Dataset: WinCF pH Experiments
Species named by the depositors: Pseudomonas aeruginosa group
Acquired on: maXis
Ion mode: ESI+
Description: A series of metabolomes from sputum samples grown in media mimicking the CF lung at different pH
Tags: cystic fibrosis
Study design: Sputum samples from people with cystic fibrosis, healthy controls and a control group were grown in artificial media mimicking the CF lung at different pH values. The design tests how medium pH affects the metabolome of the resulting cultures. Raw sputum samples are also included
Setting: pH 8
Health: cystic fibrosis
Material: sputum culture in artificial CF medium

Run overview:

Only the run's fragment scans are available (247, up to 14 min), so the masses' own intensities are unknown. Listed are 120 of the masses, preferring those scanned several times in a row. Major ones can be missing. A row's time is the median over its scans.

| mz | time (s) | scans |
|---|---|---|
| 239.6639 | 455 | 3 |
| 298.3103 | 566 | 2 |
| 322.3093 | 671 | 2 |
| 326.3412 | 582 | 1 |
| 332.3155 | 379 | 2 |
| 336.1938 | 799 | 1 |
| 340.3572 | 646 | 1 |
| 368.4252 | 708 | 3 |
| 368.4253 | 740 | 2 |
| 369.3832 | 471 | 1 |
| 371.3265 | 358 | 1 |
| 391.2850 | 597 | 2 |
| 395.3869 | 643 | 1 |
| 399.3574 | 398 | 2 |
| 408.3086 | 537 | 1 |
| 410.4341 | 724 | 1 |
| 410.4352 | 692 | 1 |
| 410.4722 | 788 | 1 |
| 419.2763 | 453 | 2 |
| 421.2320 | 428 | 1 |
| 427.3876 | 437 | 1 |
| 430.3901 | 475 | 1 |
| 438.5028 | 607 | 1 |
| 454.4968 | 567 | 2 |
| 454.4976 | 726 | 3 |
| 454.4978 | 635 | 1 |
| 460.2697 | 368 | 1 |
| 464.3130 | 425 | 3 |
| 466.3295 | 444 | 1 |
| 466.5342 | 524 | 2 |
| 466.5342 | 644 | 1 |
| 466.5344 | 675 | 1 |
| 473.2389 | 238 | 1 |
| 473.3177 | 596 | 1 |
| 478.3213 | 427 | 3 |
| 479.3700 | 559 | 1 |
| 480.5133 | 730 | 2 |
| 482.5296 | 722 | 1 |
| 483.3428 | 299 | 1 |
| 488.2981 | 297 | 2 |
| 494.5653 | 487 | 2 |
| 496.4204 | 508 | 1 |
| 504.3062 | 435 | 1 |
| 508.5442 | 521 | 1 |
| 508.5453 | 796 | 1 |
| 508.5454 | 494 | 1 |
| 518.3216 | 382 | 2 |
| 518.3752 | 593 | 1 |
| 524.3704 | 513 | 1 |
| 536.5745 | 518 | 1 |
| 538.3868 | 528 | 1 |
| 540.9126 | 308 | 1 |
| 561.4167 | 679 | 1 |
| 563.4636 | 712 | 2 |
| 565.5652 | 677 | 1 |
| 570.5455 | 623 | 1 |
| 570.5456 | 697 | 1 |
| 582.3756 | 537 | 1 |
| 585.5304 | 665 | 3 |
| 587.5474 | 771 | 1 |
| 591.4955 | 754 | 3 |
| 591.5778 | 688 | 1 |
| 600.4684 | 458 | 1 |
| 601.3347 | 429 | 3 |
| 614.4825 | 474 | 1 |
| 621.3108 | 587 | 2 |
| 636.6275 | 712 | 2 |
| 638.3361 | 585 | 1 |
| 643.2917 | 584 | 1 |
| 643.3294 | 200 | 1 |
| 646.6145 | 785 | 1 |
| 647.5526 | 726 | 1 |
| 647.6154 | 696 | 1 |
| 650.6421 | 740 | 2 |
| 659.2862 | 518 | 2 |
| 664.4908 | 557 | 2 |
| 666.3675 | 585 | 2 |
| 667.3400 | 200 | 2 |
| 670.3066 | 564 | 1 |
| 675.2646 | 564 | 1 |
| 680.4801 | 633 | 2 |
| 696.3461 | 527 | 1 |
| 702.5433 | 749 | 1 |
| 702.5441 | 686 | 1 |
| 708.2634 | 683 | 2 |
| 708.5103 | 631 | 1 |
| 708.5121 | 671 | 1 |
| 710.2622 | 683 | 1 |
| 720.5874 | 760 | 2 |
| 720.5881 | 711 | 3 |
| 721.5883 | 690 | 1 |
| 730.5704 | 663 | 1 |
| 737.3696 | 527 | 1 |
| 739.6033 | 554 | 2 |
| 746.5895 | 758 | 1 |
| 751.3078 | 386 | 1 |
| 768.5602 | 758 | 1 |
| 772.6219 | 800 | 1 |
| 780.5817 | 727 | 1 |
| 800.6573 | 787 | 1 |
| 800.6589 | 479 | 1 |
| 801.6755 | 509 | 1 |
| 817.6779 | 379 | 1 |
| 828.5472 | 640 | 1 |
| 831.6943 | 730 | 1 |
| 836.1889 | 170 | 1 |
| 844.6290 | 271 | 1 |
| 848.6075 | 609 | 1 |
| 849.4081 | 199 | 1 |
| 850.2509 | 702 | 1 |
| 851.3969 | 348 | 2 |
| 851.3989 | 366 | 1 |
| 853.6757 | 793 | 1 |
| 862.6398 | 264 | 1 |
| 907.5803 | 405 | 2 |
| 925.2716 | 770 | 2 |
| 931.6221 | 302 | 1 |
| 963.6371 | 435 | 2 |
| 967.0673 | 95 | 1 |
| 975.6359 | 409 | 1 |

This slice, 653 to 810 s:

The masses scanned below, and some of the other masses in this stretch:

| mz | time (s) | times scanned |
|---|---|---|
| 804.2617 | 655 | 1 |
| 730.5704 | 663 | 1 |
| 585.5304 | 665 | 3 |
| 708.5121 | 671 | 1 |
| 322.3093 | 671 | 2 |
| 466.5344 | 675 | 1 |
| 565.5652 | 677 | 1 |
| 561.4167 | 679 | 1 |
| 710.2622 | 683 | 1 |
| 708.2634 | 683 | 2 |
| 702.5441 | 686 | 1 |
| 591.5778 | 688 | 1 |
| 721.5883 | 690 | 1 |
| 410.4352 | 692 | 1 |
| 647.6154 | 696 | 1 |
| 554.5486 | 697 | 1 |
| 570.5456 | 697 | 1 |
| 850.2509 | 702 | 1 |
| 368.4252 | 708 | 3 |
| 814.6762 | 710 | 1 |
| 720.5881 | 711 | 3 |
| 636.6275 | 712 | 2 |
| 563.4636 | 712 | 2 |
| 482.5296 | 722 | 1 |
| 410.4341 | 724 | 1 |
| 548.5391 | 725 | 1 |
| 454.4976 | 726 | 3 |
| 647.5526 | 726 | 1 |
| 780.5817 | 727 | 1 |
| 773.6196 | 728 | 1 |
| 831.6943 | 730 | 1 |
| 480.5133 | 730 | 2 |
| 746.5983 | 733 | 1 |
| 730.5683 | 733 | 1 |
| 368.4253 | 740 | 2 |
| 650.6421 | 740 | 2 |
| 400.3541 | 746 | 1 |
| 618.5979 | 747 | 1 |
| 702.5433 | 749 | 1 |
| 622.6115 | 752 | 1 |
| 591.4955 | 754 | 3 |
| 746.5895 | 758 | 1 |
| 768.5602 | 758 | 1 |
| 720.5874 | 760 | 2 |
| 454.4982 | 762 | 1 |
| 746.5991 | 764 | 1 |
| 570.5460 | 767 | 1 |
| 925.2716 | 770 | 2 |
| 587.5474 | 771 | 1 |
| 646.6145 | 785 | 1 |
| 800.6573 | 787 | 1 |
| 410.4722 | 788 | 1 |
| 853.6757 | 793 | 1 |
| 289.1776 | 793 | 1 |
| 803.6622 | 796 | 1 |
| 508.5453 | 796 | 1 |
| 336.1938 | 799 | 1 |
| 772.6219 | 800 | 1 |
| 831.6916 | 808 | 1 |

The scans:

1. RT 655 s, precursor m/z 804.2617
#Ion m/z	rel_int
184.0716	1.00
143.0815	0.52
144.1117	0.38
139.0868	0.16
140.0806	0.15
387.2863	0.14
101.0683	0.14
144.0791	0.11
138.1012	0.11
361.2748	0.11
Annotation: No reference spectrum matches. No formula scored well. Low-mass fragments fit 139.0868 C7H11N2O+.

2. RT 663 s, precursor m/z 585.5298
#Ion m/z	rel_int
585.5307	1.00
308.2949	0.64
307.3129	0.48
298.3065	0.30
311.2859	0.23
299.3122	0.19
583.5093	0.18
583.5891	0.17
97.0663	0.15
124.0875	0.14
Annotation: Tentative composition C36H70N2NaO2+. Another ion of the same compound would help confirm this.

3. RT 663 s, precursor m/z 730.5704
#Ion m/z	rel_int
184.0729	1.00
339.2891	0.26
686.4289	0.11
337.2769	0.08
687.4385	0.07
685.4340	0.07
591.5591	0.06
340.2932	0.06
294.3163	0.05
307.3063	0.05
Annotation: Tentative composition C41H81NO7P+. Confidence 0.65.
Annotated peaks:
294.3163 C20H40N+
339.2891 C21H39O3+

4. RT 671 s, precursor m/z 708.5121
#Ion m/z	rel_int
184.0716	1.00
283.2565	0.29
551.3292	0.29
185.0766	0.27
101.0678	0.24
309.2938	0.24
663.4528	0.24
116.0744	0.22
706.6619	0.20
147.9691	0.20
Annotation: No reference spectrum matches. No formula scored well. Neutral losses: C2H7N to 663.4528.

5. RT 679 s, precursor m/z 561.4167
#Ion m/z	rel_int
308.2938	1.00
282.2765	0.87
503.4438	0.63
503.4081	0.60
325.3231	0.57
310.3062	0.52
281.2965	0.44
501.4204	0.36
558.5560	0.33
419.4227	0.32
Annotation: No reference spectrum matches. No formula scored well.

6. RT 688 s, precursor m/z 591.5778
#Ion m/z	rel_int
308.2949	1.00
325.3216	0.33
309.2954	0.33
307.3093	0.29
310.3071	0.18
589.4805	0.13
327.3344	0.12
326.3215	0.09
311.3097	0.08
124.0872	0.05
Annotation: Tentatively N-[2-[[(Z)-octadec-9-enoyl]amino]ethyl]octadecanamide, CCCCCCCCC=CCCCCCCCC(=O)NCCNC(=O)CCCCCCCCCCCCCCCCC or a related isomer (C38H74N2O2, [M+H]+). A better scan would help confirm this. Confidence 0.67.
Annotated peaks:
307.3093 C20H39N2+
308.2949 C20H38NO+
325.3216 C20H41N2O+
327.3344 C20H43N2O+

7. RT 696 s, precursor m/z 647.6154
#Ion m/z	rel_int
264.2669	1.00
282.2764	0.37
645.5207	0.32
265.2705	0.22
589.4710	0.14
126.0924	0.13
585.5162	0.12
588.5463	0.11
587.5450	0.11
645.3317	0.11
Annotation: Tentative composition C42H80NO3+. The selected precursor is its M+1 isotope peak.

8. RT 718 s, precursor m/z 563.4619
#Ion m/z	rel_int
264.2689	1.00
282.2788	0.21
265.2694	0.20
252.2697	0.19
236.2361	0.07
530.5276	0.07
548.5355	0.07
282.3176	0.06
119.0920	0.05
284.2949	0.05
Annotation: Tentative composition C30H63N2O7+. Confidence 0.58.
Annotated peaks:
236.2361 C16H30N+
252.2697 C17H34N+
264.2689 C18H34N+
282.2788 C18H36NO+
284.2949 C18H38NO+
Candidates for C30H59NO7 [M+NH4]+, with the chance of each:
CCCCCCCCCCCCCC=CC(O)C(CO)NC(=O)CCOCCOCCOCCOCCC (31%)
not listed (69%)

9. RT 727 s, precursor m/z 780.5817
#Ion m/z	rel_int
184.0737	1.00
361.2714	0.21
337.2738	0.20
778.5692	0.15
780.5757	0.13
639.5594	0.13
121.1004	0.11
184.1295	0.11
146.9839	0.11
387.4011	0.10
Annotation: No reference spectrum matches. No formula scored well. Neutral losses: C2H8NO4P to 639.5594. Low-mass fragments fit 121.1004 C9H13+.

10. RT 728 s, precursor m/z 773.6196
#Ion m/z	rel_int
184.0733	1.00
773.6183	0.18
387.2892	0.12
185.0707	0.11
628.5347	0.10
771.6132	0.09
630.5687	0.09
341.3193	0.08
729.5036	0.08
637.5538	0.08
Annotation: A weak lead: SM 38:2;O3, C43H85N2O7P, [M+H]+. Confidence 0.58.
Annotated peaks:
185.0707 C11H9N2O+
341.3193 C25H41+
387.2892 C25H39O3+
773.6183 precursor

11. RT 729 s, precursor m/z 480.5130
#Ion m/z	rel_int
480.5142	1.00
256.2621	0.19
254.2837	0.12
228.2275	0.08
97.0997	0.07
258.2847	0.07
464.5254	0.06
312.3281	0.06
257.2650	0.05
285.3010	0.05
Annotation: Tentative composition C32H66NO+.

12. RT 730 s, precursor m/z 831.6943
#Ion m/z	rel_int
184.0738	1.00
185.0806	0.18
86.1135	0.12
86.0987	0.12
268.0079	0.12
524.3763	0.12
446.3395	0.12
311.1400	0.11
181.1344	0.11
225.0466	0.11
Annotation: Tentative composition C47H96N2O7P+.
Annotated peaks:
185.0806 C9H13O4+

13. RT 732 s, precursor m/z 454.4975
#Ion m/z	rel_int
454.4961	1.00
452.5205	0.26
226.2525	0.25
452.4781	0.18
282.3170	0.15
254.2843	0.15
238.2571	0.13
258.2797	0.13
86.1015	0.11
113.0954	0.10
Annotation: Tentative composition C30H64NO+. A better scan would help confirm this.

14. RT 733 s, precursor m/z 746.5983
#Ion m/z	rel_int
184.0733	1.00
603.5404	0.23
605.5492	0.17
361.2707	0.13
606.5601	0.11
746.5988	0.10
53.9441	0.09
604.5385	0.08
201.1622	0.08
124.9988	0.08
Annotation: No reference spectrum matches. No formula scored well.

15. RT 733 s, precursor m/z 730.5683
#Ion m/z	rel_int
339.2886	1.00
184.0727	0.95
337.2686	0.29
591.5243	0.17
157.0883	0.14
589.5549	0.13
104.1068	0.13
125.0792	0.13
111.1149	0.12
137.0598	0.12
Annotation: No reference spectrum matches. No formula scored well. Low-mass fragments fit 104.1068 C5H14NO+.

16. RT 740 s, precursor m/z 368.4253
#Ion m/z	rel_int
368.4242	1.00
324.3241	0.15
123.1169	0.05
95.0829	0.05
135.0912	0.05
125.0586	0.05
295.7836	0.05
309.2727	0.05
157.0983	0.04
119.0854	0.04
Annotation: Tentative composition C25H54N+.

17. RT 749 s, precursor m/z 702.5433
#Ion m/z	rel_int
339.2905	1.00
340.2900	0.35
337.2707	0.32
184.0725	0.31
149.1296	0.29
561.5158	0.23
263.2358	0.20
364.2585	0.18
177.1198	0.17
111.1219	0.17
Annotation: The ion is C39H77NO7P+. Confidence 0.97. Likely class: Glycerophospholipids.
Annotated peaks:
263.2358 C18H31O+
339.2905 C21H39O3+
364.2585 C18H39NO4P+

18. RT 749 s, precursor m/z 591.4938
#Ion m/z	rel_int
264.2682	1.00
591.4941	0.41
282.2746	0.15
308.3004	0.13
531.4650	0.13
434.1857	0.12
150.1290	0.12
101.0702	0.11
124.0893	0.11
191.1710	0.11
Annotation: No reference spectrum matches. Tentative formulas, best first: C32H67N2O7+ 0.08. Low-mass fragments fit 101.0702 C4H9N2O+.

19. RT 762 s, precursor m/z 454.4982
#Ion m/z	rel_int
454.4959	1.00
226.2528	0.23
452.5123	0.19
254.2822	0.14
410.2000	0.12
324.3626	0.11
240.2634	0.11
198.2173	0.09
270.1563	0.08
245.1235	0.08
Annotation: Tentative composition C30H64NO+.

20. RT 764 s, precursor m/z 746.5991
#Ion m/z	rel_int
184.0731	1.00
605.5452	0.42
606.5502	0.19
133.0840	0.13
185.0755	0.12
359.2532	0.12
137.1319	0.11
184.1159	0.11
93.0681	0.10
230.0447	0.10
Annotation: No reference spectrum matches. No formula scored well. Low-mass fragments fit 137.1319 C10H17+.

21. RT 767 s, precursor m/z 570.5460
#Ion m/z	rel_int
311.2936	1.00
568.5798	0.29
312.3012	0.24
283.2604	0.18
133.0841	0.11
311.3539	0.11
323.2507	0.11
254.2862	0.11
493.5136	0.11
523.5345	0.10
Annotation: Tentative composition C35H72NO4+. A better scan would help confirm this. Confidence 0.72.
Annotated peaks:
311.2936 C20H39O2+

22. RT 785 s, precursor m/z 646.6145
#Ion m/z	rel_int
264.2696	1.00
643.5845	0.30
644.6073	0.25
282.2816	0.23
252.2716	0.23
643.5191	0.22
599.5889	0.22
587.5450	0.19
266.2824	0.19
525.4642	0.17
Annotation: Tentative composition C42H80NO3+.

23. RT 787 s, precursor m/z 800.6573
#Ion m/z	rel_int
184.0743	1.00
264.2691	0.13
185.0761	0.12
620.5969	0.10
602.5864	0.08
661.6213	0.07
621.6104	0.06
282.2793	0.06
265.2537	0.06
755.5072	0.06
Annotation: [M+H]+ of PC O-38:2, C46H90NO7P (rule-based lipid annotation).
Annotated peaks:
264.2691 C18H34N+
265.2537 C18H33O+
282.2793 C18H36NO+
602.5864 C40H76NO2+
620.5969 C40H78NO3+
661.6213 C40H86O4P+

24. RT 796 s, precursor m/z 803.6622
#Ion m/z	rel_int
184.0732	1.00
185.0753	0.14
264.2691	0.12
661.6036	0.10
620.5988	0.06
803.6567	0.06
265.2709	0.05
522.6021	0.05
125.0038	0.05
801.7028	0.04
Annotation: A weak lead: SM 40:1;O3, C45H91N2O7P, [M+H]+. Confidence 0.50.
Annotated peaks:
264.2691 C18H34N+
620.5988 C40H78NO3+
803.6567 precursor

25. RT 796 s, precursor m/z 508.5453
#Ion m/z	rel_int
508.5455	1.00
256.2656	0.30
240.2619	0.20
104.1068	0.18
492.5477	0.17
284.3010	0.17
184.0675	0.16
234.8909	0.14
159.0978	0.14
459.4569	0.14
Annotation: Tentative composition C34H70NO+. Some main peaks are unassigned, so the spectrum may be mixed.

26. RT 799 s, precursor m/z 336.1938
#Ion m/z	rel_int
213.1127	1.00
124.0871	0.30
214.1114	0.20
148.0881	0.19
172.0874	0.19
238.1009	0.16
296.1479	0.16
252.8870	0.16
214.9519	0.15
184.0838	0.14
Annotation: Tentative composition C18H22N7+. A better scan would help confirm this. Some main peaks are unassigned, so the spectrum may be mixed.

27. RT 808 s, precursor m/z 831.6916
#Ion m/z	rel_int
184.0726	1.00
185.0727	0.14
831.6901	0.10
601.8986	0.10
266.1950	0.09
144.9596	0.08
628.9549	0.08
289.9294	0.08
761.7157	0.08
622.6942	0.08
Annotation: Tentative composition C47H96N2O7P+. A better scan would help confirm this. Confidence 0.72.

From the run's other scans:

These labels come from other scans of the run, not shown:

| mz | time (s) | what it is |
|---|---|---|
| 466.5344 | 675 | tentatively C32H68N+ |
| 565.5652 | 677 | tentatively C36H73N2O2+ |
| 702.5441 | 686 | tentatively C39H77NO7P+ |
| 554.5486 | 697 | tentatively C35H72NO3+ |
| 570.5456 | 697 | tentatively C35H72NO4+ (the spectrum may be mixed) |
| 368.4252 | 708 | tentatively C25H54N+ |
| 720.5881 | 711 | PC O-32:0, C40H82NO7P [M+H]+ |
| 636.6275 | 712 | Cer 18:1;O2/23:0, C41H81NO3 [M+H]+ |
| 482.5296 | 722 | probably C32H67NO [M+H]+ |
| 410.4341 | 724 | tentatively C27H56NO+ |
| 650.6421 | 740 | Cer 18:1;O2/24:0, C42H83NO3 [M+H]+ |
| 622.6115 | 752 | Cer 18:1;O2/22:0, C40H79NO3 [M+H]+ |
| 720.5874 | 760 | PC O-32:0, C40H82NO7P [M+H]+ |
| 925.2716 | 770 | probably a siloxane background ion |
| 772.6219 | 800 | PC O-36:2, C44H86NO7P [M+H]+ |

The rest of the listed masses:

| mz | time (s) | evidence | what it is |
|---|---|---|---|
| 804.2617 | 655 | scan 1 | not assigned |
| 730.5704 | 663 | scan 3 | tentatively C41H81NO7P+ |
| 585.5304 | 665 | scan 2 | tentatively C36H70N2NaO2+ |
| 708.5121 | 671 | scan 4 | not assigned |
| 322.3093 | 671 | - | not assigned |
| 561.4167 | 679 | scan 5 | not assigned |
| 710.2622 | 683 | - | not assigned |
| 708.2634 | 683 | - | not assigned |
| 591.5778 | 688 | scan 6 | tentatively N-[2-[[(Z)-octadec-9-enoyl]amino]ethyl]octadecanamide or an isomer, C38H74N2O2 [M+H]+, usually a lab contaminant |
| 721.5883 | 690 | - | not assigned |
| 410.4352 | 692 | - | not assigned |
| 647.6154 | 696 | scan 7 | perhaps an isotope peak of C42H80NO3+ |
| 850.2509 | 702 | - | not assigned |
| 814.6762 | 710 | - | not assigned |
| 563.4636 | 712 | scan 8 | tentatively C30H63N2O7+ |
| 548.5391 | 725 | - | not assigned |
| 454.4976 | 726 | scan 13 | tentatively C30H64NO+ |
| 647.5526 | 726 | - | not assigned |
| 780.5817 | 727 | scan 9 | not assigned |
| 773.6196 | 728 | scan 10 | tentatively SM 38:2;O3, C43H85N2O7P [M+H]+ |
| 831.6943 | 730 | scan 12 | tentatively C47H96N2O7P+ |
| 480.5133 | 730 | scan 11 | tentatively C32H66NO+ |
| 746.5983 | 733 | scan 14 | not assigned |
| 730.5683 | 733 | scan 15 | not assigned |
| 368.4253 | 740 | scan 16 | tentatively C25H54N+ |
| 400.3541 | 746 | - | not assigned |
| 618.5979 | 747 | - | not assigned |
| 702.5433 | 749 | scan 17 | C39H77NO7P+ |
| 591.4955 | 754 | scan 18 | not assigned |
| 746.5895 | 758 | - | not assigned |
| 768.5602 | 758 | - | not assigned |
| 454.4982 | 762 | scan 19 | tentatively C30H64NO+ |
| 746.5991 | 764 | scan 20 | not assigned |
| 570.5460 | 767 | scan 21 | tentatively C35H72NO4+ |
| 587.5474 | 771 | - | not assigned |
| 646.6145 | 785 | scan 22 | tentatively C42H80NO3+ |
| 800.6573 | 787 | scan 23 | PC O-38:2, C46H90NO7P [M+H]+ |
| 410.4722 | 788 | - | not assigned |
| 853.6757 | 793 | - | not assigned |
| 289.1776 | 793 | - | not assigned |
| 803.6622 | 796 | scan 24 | tentatively SM 40:1;O3, C45H91N2O7P [M+H]+ |
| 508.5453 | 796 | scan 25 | tentatively C34H70NO+ (the spectrum may be mixed) |
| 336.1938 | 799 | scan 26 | tentatively C18H22N7+ (the spectrum may be mixed) |
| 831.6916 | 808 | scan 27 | tentatively C47H96N2O7P+ |